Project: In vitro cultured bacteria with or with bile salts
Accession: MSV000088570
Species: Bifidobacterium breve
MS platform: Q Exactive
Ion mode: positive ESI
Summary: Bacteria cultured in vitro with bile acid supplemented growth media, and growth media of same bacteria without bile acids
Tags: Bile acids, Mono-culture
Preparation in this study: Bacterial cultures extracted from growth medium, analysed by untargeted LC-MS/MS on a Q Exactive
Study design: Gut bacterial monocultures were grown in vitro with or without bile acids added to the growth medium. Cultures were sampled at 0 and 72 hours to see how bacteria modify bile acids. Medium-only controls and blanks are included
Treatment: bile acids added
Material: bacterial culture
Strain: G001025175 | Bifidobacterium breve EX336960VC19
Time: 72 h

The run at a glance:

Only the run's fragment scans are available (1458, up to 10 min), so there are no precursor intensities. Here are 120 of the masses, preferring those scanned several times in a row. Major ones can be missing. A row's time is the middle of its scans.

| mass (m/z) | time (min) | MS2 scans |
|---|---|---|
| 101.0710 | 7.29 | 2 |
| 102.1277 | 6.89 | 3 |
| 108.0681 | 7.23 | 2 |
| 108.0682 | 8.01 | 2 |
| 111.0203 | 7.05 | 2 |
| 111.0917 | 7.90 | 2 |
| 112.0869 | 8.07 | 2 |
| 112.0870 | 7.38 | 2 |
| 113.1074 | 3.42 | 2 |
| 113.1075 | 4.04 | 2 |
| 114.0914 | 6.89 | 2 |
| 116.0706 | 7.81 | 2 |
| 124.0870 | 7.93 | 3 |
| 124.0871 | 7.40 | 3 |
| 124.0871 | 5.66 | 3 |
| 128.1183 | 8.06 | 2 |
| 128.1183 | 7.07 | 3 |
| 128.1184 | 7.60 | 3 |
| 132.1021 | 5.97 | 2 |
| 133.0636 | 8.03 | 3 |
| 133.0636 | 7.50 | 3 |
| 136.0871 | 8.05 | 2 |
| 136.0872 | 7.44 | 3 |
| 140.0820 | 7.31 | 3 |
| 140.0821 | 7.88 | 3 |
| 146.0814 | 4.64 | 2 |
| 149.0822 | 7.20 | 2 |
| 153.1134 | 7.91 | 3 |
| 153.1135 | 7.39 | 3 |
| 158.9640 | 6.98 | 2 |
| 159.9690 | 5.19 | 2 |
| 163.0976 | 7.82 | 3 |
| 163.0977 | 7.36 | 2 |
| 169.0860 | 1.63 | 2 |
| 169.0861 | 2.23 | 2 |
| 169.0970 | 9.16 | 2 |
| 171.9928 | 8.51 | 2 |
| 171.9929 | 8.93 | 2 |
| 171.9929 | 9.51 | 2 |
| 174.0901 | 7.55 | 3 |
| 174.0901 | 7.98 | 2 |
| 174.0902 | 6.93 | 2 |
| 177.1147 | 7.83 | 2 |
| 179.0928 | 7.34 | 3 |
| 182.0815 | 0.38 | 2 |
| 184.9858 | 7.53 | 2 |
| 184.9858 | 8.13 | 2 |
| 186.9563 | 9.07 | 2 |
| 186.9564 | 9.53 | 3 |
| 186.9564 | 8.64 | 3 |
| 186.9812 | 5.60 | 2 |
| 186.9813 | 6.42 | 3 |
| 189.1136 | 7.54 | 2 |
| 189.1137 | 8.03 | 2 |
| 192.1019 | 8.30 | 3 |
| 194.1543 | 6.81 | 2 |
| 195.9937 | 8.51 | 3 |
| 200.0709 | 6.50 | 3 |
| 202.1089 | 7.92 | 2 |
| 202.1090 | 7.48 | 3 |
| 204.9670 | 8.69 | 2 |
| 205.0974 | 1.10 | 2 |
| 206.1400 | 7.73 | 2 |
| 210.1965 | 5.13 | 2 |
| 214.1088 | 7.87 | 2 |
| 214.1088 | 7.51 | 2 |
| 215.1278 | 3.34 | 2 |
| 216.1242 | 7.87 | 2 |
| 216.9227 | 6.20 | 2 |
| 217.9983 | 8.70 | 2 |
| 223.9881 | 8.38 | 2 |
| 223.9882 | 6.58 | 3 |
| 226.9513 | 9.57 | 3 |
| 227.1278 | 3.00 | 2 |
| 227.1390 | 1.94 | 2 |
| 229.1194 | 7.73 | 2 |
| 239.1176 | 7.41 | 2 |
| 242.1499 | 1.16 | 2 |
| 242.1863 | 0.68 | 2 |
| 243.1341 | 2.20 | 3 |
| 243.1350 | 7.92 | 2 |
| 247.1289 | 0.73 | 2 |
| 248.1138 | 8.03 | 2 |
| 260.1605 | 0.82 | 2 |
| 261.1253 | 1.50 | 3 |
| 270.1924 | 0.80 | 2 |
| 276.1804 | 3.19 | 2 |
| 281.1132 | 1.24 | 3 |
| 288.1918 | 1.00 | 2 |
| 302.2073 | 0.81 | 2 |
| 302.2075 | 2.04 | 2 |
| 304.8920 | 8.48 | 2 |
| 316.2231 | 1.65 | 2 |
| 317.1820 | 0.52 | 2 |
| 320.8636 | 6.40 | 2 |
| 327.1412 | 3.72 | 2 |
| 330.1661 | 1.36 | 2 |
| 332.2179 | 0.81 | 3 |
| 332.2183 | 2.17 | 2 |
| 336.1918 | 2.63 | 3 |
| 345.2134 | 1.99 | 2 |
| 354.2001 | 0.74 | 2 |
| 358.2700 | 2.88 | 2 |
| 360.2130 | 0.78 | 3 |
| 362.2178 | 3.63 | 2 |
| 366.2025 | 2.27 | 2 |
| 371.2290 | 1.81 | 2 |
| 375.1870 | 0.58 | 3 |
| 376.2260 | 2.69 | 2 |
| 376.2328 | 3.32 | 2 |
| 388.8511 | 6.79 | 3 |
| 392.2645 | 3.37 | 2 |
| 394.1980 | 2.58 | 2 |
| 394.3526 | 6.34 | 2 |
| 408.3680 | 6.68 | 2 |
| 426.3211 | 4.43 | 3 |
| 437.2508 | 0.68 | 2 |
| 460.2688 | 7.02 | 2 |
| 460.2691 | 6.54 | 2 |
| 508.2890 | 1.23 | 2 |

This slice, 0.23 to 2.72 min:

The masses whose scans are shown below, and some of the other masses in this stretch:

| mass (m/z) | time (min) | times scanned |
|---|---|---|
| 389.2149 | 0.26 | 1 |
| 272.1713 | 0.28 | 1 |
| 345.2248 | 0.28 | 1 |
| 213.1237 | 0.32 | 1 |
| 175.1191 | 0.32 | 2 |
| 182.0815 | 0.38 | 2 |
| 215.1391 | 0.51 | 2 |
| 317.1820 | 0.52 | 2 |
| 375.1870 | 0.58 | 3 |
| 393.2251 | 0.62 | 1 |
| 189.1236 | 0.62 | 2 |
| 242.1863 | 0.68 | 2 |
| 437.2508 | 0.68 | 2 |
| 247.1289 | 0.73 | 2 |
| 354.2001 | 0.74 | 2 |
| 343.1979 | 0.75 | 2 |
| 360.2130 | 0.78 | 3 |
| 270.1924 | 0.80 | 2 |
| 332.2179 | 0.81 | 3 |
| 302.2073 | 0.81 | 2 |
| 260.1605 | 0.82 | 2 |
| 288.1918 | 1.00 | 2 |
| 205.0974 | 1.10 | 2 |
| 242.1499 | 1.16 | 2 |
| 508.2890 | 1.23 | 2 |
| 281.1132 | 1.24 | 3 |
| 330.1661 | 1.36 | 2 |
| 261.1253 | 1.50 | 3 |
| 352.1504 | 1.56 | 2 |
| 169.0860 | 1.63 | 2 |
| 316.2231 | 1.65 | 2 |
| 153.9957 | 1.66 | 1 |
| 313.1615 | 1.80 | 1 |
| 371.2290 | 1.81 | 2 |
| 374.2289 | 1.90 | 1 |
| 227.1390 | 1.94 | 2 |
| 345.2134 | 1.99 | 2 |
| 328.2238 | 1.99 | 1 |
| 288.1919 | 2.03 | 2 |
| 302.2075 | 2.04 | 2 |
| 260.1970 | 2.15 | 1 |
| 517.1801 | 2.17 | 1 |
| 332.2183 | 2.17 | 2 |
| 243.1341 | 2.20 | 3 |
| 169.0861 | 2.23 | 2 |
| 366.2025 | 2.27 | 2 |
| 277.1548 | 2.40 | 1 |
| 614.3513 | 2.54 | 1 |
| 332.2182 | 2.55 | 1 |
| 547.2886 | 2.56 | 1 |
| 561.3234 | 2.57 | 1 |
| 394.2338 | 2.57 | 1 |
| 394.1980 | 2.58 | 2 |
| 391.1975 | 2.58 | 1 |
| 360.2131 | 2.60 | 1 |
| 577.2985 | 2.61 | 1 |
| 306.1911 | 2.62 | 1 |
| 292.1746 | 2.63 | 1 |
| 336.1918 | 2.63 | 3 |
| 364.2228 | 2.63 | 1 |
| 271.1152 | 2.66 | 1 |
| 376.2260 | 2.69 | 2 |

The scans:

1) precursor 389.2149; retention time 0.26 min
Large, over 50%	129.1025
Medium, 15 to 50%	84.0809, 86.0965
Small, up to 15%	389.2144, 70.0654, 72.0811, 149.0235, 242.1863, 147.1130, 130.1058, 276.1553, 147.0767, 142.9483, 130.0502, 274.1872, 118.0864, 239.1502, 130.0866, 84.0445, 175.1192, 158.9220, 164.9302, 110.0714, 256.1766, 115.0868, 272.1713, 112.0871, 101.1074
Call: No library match. No confident formula. By mass alone: 129.1025 C6H13N2O+, 86.0965 C5H12N+, 84.0809 C5H10N+, 72.0811 C4H10N+, 70.0654 C4H8N+. Possible markers: 86.0965 (leucine or isoleucine immonium), 84.0809 (lysine or pipecolate immonium).

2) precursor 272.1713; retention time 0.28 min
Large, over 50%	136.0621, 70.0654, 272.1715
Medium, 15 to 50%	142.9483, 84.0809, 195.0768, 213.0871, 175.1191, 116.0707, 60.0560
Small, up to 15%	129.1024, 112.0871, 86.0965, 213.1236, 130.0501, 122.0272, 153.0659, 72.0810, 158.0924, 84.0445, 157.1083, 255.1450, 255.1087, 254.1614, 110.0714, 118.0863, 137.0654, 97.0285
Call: Likely Prolylarginine, N=C(N)NCCCC(NC(=O)C1CCCN1)C(=O)O or a close isomer (C11H21N5O3, [M+H]+). Likely class: Carboxylic acids and derivatives.
Candidates for C11H21N5O3 [M+H]+, with the chance of each: Prolylarginine, N=C(N)NCCCC(NC(=O)C1CCCN1)C(=O)O 30% | NC(N)=NCCCC(N)C(=O)N1CCCC1C(=O)O 11% | something else 59%

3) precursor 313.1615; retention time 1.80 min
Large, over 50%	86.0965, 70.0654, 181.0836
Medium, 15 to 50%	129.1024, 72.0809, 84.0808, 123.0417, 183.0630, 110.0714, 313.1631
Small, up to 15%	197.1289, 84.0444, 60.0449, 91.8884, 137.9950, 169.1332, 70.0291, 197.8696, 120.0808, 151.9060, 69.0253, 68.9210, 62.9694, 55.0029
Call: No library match. Candidate ion formulas, none certain: C12H21N6O4+, score 0.17. By mass alone: 129.1024 C6H13N2O+, 86.0965 C5H12N+, 84.0808 C5H10N+, 72.0809 C4H10N+, 70.0654 C4H8N+. Possible markers: 86.0965 (leucine or isoleucine immonium), 84.0808 (lysine or pipecolate immonium), 70.0654 (proline immonium).

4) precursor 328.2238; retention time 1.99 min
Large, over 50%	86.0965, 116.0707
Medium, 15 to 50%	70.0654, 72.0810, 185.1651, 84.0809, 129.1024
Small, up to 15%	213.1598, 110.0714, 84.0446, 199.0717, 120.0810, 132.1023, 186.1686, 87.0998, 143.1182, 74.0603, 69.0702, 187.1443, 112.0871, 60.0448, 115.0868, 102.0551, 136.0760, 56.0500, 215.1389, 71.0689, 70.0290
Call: C16H30N3O4+; most likely C16H29N3O4 as [M+H]+. No structure assigned. Likely class: Carboxylic acids and derivatives.
Candidates for C16H29N3O4 [M+H]+, with the chance of each: Ile-Val-Pro, CCC(C)C(N)C(=O)NC(C(=O)N1CCCC1C(=O)O)C(C)C 10% | Val-Ile-Pro, CCC(C)C(NC(=O)C(N)C(C)C)C(=O)N1CCCC1C(=O)O 8% | Leu-Val-Pro, CC(C)CC(N)C(=O)NC(C(=O)N1CCCC1C(=O)O)C(C)C 6% | Val-Leu-Pro, CC(C)CC(NC(=O)C(N)C(C)C)C(=O)N1CCCC1C(=O)O 4% | something else 72%

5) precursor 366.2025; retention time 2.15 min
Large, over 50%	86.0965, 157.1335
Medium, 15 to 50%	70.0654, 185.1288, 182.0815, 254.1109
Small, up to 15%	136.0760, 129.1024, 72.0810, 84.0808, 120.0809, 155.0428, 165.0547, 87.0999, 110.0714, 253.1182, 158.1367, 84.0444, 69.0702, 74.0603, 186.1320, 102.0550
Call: C18H28N3O5+; most likely C18H27N3O5 as [M+H]+. No structure assigned. Likely class: Polypeptides.
Candidates for C18H27N3O5 [M+H]+, with the chance of each: Ile-Ala-Tyr, CCC(C)C(N)C(=O)NC(C)C(=O)NC(Cc1ccc(O)cc1)C(=O)O 17% | Ala-Ile-Tyr, CCC(C)C(NC(=O)C(C)N)C(=O)NC(Cc1ccc(O)cc1)C(=O)O 10% | Leu-Ala-Tyr, CC(C)CC(N)C(=O)NC(C)C(=O)NC(Cc1ccc(O)cc1)C(=O)O 6% | something else 67%

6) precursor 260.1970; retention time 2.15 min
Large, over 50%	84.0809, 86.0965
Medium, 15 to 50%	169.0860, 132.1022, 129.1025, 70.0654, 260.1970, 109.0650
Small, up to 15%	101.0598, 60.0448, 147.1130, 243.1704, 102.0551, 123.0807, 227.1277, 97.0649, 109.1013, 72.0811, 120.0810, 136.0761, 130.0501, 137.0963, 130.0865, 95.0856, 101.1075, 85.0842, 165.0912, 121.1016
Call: [M+H]+ of C12H25N3O3; a weak lead is Lysyl-Isoleucine, CCC(C)C(NC(=O)C(N)CCCCN)C(=O)O or something close to it. Likely class: Carboxylic acids and derivatives.

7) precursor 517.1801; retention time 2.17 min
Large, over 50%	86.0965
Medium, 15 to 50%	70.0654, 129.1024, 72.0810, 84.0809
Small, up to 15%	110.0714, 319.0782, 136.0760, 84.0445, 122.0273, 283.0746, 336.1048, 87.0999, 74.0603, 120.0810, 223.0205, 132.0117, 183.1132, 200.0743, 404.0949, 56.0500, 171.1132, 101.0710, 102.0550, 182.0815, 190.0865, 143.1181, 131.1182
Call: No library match. No confident formula. By mass alone: 129.1024 C6H13N2O+, 86.0965 C5H12N+, 84.0809 C5H10N+, 72.0810 C4H10N+, 70.0654 C4H8N+. Possible markers: 86.0965 (leucine or isoleucine immonium), 84.0809 (lysine or pipecolate immonium), 70.0654 (proline immonium).

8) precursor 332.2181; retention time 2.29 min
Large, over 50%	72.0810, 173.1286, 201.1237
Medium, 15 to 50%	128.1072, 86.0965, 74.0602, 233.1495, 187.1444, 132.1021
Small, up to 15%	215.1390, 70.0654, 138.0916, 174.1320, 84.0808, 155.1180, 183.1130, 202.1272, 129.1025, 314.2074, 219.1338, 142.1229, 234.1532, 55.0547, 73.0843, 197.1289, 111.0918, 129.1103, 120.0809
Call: C15H30N3O5+; most likely C15H29N3O5 as [M+H]+. No structure assigned.
Candidates for C15H29N3O5 [M+H]+, with the chance of each: Thr-Val-Leu, CC(C)CC(NC(=O)C(NC(=O)C(N)C(C)O)C(C)C)C(=O)O 20% | Thr-Val-Ile, CCC(C)C(NC(=O)C(NC(=O)C(N)C(C)O)C(C)C)C(=O)O 14% | something else 66%

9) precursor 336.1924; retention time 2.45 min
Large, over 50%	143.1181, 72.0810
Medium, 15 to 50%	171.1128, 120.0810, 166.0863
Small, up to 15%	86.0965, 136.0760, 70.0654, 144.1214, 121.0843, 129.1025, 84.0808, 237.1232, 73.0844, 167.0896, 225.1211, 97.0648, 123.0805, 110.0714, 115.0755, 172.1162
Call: [M+H]+ of C17H25N3O4; a weak lead is Ala-Val-Phe, CC(N)C(=O)NC(C(=O)NC(Cc1ccccc1)C(=O)O)C(C)C or something close to it. Likely class: Polypeptides.
Candidates for C17H25N3O4 [M+H]+, with the chance of each: Ala-Val-Phe, CC(N)C(=O)NC(C(=O)NC(Cc1ccccc1)C(=O)O)C(C)C 25% | Val-Ala-Phe, CC(NC(=O)C(N)C(C)C)C(=O)NC(Cc1ccccc1)C(=O)O 7% | something else 68%

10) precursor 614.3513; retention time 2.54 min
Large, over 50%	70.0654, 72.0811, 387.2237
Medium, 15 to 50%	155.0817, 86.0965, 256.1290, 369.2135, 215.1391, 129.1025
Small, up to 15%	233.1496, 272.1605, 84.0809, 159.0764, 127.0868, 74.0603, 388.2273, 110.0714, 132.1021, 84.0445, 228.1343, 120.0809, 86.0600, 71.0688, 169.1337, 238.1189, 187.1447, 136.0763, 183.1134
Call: C27H48N7O9+; most likely C27H47N7O9 as [M+H]+. No structure assigned.

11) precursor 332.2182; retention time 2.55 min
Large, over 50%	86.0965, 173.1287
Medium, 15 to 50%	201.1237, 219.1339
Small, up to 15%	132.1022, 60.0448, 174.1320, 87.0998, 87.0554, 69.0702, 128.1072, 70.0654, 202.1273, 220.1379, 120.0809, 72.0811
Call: C15H30N3O5+; most likely C15H29N3O5 as [M+H]+. No structure assigned.
Candidates for C15H29N3O5 [M+H]+, with the chance of each: Ile-Ser-Ile, CCC(C)C(N)C(=O)NC(CO)C(=O)NC(C(=O)O)C(C)CC 11% | Leu-Ser-Leu, CC(C)CC(N)C(=O)NC(CO)C(=O)NC(CC(C)C)C(=O)O 6% | Ile-Ser-Leu, CCC(C)C(N)C(=O)NC(CO)C(=O)NC(CC(C)C)C(=O)O 4% | Leu-Ser-Ile, CCC(C)C(NC(=O)C(CO)NC(=O)C(N)CC(C)C)C(=O)O 4% | something else 75%

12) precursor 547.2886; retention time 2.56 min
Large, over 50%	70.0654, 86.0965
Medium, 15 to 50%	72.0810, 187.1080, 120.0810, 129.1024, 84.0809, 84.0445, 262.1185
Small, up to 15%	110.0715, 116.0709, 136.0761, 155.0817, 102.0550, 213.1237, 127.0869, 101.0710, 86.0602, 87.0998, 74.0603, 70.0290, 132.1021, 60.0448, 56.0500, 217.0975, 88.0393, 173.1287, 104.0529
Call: Ion formula probably C26H39N6O7+.
Candidates for C26H38N6O7 [M+H]+, with the chance of each: CC(NC(=O)C1CCCN1C(=O)C(NC(=O)C(CC(N)=O)NC(=O)C(N)Cc1ccccc1)C(C)C)C(=O)O (in silico) 12% | something else 88%

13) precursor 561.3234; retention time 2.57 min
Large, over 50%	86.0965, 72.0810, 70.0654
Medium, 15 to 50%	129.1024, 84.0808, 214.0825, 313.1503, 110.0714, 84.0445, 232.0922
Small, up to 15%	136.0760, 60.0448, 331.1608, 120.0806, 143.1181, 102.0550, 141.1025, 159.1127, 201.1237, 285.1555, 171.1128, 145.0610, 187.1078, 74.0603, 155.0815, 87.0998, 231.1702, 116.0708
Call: Ion formula probably C24H45N6O9+. Another ion of the same compound would help confirm this.

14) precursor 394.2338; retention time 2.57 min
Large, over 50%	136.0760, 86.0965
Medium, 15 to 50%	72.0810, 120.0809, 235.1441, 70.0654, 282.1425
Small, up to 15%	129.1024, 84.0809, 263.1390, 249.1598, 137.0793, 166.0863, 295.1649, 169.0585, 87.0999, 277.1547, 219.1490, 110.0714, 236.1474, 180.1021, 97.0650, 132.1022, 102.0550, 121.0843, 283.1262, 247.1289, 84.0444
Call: C20H32N3O5+; most likely C20H31N3O5 as [M+H]+. No structure assigned.
Candidates for C20H31N3O5 [M+H]+, with the chance of each: Tyr-Val-Leu, CC(C)CC(NC(=O)C(NC(=O)C(N)Cc1ccc(O)cc1)C(C)C)C(=O)O 7% | Val-Tyr-Ile, CCC(C)C(NC(=O)C(Cc1ccc(O)cc1)NC(=O)C(N)C(C)C)C(=O)O 3% | something else 90%

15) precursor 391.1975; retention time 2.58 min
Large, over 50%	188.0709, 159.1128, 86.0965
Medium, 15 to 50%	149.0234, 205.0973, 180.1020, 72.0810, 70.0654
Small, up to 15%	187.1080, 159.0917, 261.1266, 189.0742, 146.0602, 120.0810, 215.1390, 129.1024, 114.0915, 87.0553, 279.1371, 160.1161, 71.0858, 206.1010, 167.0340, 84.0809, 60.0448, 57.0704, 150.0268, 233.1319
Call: C19H27N4O5+; most likely C19H26N4O5 as [M+H]+. No structure assigned.
Candidates for C19H26N4O5 [M+H]+, with the chance of each: CC(C)C(N)C(=O)NC(CO)C(=O)NC(Cc1c[nH]c2ccccc12)C(=O)O 21% | CC(C)C(NC(=O)C(N)CO)C(=O)NC(Cc1c[nH]c2ccccc12)C(=O)O 3% | something else 76%

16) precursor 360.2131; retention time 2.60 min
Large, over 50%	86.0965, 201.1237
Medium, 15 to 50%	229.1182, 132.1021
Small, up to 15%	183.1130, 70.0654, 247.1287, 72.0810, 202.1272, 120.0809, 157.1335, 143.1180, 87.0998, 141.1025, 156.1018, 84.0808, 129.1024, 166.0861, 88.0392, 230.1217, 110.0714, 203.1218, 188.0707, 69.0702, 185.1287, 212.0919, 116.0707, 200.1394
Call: C16H30N3O6+; most likely C16H29N3O6 as [M+H]+. No structure assigned.
Candidates for C16H29N3O6 [M+H]+, with the chance of each: Ile-Asp-Ile, CCC(C)C(N)C(=O)NC(CC(=O)O)C(=O)NC(C(=O)O)C(C)CC 13% | Leu-Asp-Ile, CCC(C)C(NC(=O)C(CC(=O)O)NC(=O)C(N)CC(C)C)C(=O)O 8% | Ile-Asp-Leu, CCC(C)C(N)C(=O)NC(CC(=O)O)C(=O)NC(CC(C)C)C(=O)O 6% | Leu-Asp-Leu, CC(C)CC(N)C(=O)NC(CC(=O)O)C(=O)NC(CC(C)C)C(=O)O 6% | something else 67%

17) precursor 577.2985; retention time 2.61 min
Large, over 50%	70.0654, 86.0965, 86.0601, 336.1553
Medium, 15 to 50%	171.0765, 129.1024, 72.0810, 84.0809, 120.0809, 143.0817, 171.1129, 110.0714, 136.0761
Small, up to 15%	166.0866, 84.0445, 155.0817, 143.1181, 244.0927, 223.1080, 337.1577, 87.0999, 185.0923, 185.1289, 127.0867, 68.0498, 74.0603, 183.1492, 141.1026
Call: Ion formula probably C27H41N6O8+.

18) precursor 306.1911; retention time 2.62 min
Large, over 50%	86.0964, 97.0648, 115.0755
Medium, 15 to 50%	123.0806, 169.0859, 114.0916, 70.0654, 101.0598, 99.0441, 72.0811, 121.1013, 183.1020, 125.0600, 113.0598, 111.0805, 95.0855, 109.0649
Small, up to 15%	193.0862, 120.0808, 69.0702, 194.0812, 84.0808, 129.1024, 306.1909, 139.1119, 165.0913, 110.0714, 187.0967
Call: Ion formula probably C14H28NO6+. Another ion of the same compound would help confirm this.

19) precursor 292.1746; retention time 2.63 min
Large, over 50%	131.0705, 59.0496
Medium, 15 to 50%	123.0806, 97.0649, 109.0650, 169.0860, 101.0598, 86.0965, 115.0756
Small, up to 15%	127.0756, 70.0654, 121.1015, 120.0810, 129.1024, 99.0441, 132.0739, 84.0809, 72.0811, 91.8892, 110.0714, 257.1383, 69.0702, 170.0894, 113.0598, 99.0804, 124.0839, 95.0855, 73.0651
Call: C13H26NO6+; most likely C13H22O6 as [M+NH4]+. No structure assigned.

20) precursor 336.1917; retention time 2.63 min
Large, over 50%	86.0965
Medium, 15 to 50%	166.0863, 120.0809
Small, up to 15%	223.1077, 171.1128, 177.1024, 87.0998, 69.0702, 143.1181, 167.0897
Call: [M+H]+ of C17H25N3O4; a weak lead is Ile-Gly-Phe, CCC(C)C(N)C(=O)NCC(=O)NC(Cc1ccccc1)C(=O)O or something close to it. Likely class: Polypeptides.

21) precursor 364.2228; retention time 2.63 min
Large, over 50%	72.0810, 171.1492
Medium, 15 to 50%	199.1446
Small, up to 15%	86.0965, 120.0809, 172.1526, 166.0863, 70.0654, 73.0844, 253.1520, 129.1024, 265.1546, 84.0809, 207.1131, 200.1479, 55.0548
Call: Likely Val-Val-Phe, CC(C)C(N)C(=O)NC(C(=O)NC(Cc1ccccc1)C(=O)O)C(C)C or a close isomer (C19H29N3O4, [M+H]+). Likely class: Polypeptides.

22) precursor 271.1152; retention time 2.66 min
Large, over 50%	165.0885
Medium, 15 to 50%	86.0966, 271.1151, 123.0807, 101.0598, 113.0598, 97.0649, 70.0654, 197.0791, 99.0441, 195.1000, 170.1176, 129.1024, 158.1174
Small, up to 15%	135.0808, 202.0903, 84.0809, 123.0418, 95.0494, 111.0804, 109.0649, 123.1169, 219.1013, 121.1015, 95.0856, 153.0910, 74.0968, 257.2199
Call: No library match. Candidate ion formulas, none certain: C9H15N6O4+, score 0.20. By mass alone: 113.0598 C6H9O2+, 101.0598 C5H9O2+, 97.0649 C6H9O+, 86.0966 C5H12N+, 70.0654 C4H8N+. Possible markers: 86.0966 (leucine or isoleucine immonium), 70.0654 (proline immonium).

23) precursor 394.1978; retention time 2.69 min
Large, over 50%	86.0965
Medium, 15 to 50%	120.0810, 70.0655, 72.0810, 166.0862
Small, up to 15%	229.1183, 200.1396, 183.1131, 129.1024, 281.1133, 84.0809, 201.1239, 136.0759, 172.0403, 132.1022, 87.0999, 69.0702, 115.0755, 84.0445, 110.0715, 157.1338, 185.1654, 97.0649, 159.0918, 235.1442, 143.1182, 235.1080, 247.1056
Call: C19H28N3O6+; most likely C19H27N3O6 as [M+H]+. No structure assigned.
Candidates for C19H27N3O6 [M+H]+, with the chance of each: Ile-Asp-Phe, CCC(C)C(N)C(=O)NC(CC(=O)O)C(=O)NC(Cc1ccccc1)C(=O)O 20% | Leu-Asp-Phe, CC(C)CC(N)C(=O)NC(CC(=O)O)C(=O)NC(Cc1ccccc1)C(=O)O 11% | something else 69%

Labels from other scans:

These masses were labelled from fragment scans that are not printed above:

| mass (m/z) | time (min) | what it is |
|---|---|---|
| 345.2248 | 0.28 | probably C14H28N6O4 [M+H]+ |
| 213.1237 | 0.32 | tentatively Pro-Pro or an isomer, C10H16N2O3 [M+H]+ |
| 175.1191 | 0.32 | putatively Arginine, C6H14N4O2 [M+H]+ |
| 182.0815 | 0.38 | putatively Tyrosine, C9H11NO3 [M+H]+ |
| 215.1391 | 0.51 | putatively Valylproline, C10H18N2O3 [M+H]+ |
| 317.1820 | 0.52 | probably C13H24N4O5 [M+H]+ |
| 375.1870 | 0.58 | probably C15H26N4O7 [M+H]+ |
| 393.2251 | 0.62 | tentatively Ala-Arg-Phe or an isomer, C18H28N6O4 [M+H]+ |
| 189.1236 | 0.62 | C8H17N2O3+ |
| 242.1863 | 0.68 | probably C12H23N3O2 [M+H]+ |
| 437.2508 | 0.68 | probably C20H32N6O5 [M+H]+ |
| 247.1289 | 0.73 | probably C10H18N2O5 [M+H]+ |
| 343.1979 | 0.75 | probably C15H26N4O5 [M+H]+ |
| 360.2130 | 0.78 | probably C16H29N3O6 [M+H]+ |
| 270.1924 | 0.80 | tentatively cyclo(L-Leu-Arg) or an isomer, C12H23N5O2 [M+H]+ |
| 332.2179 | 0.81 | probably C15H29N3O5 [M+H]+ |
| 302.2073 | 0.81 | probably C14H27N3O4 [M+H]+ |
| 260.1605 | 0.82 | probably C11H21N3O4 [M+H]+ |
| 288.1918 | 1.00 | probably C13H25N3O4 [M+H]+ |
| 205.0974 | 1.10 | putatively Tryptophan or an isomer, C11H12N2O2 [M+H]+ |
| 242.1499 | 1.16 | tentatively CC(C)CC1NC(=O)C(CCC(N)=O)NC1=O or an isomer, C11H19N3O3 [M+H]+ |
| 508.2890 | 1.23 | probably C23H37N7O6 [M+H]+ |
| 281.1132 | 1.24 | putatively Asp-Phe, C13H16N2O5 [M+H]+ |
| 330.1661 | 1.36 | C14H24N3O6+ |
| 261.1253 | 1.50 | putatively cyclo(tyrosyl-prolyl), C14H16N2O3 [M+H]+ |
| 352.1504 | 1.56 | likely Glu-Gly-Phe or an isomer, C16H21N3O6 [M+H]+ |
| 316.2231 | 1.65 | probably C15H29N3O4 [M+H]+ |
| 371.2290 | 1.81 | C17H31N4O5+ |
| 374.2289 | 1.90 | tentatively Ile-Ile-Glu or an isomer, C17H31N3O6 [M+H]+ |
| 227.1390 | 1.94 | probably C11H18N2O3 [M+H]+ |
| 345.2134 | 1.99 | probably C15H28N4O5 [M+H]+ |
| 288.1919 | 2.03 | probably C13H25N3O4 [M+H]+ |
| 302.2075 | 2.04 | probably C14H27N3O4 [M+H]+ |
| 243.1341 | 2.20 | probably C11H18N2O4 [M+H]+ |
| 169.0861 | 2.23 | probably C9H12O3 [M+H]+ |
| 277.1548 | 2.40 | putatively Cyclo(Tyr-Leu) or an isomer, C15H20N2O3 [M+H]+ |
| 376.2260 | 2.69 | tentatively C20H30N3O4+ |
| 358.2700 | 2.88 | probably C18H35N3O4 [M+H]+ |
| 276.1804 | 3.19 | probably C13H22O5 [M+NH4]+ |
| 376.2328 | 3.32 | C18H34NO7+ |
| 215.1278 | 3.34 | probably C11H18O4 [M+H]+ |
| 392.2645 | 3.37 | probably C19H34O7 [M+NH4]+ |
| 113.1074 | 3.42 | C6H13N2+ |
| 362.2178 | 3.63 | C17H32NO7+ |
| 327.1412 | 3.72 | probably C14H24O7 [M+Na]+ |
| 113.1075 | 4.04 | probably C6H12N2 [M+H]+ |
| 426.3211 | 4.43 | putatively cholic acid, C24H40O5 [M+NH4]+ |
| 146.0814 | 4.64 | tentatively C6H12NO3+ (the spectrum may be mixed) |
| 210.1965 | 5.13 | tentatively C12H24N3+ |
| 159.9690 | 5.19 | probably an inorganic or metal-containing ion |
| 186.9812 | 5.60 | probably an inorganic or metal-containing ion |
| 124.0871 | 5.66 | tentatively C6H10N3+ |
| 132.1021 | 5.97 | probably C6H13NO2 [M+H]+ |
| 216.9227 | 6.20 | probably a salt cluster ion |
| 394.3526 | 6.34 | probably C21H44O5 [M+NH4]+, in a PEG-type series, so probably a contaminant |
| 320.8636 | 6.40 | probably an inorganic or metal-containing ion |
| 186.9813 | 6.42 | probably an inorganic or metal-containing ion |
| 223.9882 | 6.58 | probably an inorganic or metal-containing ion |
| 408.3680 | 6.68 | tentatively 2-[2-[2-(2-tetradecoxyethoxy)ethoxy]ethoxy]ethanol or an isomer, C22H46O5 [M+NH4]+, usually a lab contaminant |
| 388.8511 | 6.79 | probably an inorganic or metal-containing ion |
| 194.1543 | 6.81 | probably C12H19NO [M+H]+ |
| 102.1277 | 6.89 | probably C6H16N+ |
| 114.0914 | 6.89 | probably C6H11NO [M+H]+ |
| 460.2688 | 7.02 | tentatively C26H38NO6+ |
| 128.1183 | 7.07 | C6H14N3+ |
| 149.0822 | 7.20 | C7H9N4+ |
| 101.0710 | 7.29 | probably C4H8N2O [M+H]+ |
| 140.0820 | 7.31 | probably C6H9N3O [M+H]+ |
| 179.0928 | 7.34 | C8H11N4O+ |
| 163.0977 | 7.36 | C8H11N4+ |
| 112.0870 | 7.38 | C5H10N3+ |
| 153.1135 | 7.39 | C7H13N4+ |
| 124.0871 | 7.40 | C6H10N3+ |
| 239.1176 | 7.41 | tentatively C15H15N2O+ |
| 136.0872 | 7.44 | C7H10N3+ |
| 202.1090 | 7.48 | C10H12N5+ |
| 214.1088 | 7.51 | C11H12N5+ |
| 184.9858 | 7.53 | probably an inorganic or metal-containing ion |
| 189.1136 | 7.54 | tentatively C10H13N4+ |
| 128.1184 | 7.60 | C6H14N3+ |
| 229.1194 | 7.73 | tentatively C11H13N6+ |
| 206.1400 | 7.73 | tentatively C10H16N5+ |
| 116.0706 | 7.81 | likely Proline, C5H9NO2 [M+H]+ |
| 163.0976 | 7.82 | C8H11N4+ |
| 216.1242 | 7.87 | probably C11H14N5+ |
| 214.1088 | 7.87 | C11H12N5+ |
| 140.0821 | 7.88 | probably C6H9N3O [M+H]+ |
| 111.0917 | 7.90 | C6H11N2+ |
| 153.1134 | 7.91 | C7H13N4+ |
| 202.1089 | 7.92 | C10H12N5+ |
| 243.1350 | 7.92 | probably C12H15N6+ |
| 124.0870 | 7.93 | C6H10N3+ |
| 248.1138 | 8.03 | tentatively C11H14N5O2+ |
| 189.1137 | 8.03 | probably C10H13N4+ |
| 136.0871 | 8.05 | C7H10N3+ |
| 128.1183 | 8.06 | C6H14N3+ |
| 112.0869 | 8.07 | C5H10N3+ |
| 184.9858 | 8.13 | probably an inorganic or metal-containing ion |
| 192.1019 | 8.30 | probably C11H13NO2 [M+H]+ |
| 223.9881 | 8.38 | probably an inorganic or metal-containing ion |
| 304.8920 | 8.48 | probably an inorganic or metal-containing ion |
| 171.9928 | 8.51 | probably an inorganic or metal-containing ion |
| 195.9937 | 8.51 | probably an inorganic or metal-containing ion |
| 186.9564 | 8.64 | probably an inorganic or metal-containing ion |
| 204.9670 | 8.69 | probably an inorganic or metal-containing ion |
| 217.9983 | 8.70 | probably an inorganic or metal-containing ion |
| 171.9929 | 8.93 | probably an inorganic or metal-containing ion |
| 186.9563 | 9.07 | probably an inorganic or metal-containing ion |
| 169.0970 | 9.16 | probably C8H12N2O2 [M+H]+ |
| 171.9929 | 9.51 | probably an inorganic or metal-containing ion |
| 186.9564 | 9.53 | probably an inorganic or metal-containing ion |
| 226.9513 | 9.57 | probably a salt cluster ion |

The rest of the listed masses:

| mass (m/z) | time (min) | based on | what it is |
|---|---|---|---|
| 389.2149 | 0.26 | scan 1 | unlabelled |
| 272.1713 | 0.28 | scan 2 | likely Prolylarginine or an isomer, C11H21N5O3 [M+H]+ |
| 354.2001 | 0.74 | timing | probably [M+Na]+ of the molecule that gives 332.2179 (C15H29N3O5) |
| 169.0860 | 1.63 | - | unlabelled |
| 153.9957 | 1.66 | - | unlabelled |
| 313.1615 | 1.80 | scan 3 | unlabelled |
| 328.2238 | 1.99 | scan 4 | probably C16H29N3O4 [M+H]+ |
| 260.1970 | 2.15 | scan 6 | tentatively Lysyl-Isoleucine or an isomer, C12H25N3O3 [M+H]+ |
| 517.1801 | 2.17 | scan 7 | unlabelled |
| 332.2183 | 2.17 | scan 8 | probably C15H29N3O5 [M+H]+ |
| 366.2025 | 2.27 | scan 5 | probably C18H27N3O5 [M+H]+ |
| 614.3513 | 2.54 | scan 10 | probably C27H47N7O9 [M+H]+ |
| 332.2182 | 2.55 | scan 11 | probably C15H29N3O5 [M+H]+ |
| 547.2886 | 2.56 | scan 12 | tentatively C26H39N6O7+ |
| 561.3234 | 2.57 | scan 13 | tentatively C24H45N6O9+ |
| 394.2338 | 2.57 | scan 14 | probably C20H31N3O5 [M+H]+ |
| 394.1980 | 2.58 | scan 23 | probably C19H27N3O6 [M+H]+ |
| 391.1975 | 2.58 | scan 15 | probably C19H26N4O5 [M+H]+ |
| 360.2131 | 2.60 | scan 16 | probably C16H29N3O6 [M+H]+ |
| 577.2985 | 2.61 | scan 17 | tentatively C27H41N6O8+ |
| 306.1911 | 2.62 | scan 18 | tentatively C14H28NO6+ |
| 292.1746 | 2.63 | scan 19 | probably C13H22O6 [M+NH4]+ |
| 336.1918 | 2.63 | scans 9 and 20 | tentatively Ala-Val-Phe or an isomer, C17H25N3O4 [M+H]+ |
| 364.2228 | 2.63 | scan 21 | likely Val-Val-Phe or an isomer, C19H29N3O4 [M+H]+ |
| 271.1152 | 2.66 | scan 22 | unlabelled |
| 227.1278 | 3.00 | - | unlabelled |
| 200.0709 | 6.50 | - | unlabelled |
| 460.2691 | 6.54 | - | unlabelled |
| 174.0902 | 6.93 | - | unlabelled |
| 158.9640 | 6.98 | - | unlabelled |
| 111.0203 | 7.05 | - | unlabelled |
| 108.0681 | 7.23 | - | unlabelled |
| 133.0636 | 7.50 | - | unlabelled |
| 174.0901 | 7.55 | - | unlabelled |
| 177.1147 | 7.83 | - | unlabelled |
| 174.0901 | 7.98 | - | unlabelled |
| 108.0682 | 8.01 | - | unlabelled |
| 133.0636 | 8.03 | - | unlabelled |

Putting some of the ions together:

- At 0.81 min, 2 masses probably come from one molecule, C15H29N3O5: 332.2179 [M+H]+ and 354.2001 [M+Na]+.